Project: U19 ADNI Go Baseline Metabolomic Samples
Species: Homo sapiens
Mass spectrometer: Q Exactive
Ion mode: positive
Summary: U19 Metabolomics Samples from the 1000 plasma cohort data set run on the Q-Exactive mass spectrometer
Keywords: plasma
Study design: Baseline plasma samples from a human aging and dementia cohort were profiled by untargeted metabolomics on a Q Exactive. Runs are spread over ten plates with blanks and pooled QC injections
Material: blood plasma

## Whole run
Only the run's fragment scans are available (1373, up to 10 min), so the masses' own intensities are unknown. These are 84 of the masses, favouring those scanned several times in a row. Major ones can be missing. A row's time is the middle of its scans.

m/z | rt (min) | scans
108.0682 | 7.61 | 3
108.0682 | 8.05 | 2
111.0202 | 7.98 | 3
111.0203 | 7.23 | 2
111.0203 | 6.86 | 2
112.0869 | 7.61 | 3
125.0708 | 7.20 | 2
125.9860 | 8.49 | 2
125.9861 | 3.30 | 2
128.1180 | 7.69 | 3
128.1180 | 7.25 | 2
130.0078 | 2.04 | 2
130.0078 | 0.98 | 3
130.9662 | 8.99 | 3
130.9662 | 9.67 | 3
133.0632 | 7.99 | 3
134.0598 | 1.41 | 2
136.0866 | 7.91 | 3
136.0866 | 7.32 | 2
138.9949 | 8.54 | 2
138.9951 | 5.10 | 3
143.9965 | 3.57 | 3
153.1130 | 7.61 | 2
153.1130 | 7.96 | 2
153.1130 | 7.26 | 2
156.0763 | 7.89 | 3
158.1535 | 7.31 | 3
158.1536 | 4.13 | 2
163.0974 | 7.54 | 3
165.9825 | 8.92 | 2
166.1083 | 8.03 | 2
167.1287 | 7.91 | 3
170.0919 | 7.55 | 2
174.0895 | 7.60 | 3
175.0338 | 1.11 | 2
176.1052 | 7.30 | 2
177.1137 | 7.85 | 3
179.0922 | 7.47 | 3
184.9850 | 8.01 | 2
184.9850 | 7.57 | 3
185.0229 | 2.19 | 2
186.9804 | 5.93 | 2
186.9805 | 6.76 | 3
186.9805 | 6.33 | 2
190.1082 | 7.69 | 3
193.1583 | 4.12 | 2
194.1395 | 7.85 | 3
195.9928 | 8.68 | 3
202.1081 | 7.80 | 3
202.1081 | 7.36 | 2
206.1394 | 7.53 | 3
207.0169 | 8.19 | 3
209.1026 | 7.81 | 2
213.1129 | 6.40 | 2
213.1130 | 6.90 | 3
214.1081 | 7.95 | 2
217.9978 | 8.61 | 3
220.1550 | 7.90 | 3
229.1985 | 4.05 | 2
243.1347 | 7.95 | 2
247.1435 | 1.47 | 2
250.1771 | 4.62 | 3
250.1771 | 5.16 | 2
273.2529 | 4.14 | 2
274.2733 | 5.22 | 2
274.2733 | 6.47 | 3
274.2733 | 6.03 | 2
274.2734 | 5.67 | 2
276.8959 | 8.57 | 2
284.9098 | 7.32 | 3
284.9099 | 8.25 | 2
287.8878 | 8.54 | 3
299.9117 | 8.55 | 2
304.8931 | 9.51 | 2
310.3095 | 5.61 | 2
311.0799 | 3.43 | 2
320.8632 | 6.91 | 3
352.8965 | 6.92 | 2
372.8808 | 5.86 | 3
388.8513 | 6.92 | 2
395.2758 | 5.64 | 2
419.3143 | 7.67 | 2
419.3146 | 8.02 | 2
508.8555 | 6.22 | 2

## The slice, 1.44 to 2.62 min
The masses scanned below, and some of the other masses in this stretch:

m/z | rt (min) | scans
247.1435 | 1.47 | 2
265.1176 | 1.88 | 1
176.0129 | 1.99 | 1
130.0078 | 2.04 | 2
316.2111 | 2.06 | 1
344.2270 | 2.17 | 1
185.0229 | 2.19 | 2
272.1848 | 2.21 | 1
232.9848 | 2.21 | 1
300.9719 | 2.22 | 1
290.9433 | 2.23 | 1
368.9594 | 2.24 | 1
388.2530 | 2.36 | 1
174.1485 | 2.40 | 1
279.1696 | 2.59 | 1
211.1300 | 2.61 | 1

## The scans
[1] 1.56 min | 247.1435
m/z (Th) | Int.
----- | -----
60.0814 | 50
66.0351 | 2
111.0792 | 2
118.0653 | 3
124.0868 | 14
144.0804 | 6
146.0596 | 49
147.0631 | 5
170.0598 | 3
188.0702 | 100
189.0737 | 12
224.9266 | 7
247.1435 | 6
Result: C14H18N2O2, seen as [M+H]+. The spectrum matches Hypaphorine, C[N+](C)(C)C(Cc1c[nH]c2ccccc12)C(=O)[O-] (MSI level 2). (Organic acids and derivatives / Carboxylic acids and derivatives).
Assigned peaks:
  247.1435 C14H19N2O2+ (precursor)
  188.0702 C11H10NO2+
  170.0598 C11H8NO+
  146.0596 C9H8NO+
  144.0804 C10H10N+
  118.0653 C8H8N+ (*c1c[nH]c2ccccc12)
  60.0814 C3H10N+ protonated trimethylamine

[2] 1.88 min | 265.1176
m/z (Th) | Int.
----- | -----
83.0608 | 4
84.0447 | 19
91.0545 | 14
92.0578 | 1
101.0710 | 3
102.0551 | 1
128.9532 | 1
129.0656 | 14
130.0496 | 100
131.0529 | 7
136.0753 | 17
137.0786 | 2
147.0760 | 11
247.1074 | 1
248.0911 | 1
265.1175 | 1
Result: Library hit: Phenylacetylglutamine; C13H16N2O4; [M+H]+; c1(CC(=O)NC(CCC(N)=O)C(=O)O)ccccc1. Regioisomers cannot be ruled out by MS2. (Organic acids and derivatives > Carboxylic acids and derivatives).
Assigned peaks:
  265.1175 C13H17N2O4+ (precursor)
  248.0911 C13H14NO4+
  247.1074 C13H15N2O3+
  147.0760 C5H11N2O3+ (*NC(CCC(N)=O)C(=O)O)
  136.0753 C8H10NO+ (*NC(=O)Cc1ccccc1)
  130.0496 C5H8NO3+ (*C(CCC(N)=O)C(=O)O)
  129.0656 C5H9N2O2+
  102.0551 C4H8NO2+
  101.0710 C4H9N2O+
  91.0545 C7H7+ benzyl/tropylium
  84.0447 C4H6NO+
  83.0608 C4H7N2+

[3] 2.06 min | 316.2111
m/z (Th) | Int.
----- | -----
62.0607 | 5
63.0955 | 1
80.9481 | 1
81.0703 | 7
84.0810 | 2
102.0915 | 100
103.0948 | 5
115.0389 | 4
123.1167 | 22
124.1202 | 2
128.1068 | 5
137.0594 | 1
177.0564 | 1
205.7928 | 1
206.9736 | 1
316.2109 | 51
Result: Ion C16H30NO5+, likely [M+H]+ of C16H29NO5; structure open. Confidence 0.91. Class: Fatty Acyls.
Chance of each structure for C16H29NO5 [M+H]+:
  11% COC(=O)CCC(=O)OCCN1C(C)(C)CC(O)CC1(C)C
  3% CC1(C)CC(OC(=O)CCCC(=O)O)CC(C)(C)N1CCO (in silico)
  3% COC(=O)CCC(=O)OC1CC(C)(C)N(CCO)C(C)(C)C1 (in silico)
  83% other
Assigned peaks:
  316.2109 C16H30NO5+ (precursor)
  128.1068 C7H14NO+
  123.1167 C9H15+
  115.0389 C5H7O3+
  102.0915 C5H12NO+
  81.0703 C6H9+
  62.0607 C2H8NO+

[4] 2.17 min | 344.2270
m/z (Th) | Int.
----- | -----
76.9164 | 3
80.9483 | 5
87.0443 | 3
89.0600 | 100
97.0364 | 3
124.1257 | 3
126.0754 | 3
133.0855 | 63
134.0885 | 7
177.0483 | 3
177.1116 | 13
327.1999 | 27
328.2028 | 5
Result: heptaethylene glycol, OCCOCCOCCOCCOCCOCCOCCO; C14H30O8, [M+NH4]+. No standard was run. Confidence 0.95. Class: Organooxygen compounds.
Chance of each structure for C14H30O8 [M+NH4]+:
  95% heptaethylene glycol, OCCOCCOCCOCCOCCOCCOCCO
  5% other
Assigned peaks:
  177.1116 C8H17O4+ (*CCOCCOCCOCCO)
  133.0855 C6H13O3+ (*CCOCCOCCO)
  89.0600 C4H9O2+ (*CCOCCO)

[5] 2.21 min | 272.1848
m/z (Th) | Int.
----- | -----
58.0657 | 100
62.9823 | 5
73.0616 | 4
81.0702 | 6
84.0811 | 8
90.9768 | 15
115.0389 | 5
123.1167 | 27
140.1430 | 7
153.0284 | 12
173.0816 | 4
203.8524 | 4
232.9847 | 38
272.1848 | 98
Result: Ion C14H26NO4+, likely [M+H]+ of C14H25NO4; structure open. Confidence 0.99.
Chance of each structure for C14H25NO4 [M+H]+:
  40% CC1(C)CC(OC(=O)CCCC(=O)O)CC(C)(C)N1
  32% COC(=O)CCC(=O)OC1CC(C)(C)NC(C)(C)C1
  8% CC(CC(=O)OC1CC(C)(C)NC(C)(C)C1)C(=O)O
  20% other
Assigned peaks:
  272.1848 C14H26NO4+ (precursor)
  173.0816 C8H13O4+
  140.1430 C9H18N+
  123.1167 C9H15+
  115.0389 C5H7O3+
  84.0811 C5H10N+
  81.0702 C6H9+
  58.0657 C3H8N+

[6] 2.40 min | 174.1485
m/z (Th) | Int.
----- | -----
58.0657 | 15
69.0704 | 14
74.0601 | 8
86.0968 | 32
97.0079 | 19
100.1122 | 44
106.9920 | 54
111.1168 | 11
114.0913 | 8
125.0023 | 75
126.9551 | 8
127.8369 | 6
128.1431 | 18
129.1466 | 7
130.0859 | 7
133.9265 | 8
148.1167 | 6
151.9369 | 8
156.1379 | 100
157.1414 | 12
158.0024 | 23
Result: Composition C9H20NO2+; not identified further. Confidence 1.00.
Assigned peaks:
  156.1379 C9H18NO+
  130.0859 C6H12NO2+
  128.1431 C8H18N+
  114.0913 C6H12NO+
  111.1168 C8H15+
  100.1122 C6H14N+
  86.0968 C5H12N+
  74.0601 C3H8NO+
  69.0704 C5H9+
  58.0657 C3H8N+

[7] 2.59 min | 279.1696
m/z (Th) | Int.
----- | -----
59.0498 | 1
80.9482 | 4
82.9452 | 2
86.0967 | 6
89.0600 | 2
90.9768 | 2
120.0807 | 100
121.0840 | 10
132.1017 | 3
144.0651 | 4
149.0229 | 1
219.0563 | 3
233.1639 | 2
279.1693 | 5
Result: Ion C15H23N2O3+, likely [M+H]+ of C15H22N2O3; structure open. Confidence 0.99. Class: Carboxylic acids and derivatives.
Assigned peaks:
  279.1693 C15H23N2O3+ (precursor)
  120.0807 C8H10N+
  86.0967 C5H12N+

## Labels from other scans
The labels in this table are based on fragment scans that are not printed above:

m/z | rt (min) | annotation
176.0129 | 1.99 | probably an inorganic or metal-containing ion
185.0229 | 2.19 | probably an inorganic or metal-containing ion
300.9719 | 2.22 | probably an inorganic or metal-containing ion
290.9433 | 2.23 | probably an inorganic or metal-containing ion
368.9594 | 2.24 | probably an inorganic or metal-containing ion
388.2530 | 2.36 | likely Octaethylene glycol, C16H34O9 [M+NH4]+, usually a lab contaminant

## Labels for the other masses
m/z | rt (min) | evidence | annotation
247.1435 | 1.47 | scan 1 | putatively Hypaphorine, C14H18N2O2 [M+H]+
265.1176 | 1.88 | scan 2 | putatively Phenylacetylglutamine, C13H16N2O4 [M+H]+
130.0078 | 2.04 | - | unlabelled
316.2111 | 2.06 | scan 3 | probably C16H29NO5 [M+H]+
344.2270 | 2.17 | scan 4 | heptaethylene glycol, C14H30O8 [M+NH4]+, usually a lab contaminant
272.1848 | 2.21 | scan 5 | probably C14H25NO4 [M+H]+
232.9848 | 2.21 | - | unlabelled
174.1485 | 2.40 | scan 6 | C9H20NO2+
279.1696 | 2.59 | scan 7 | probably C15H22N2O3 [M+H]+
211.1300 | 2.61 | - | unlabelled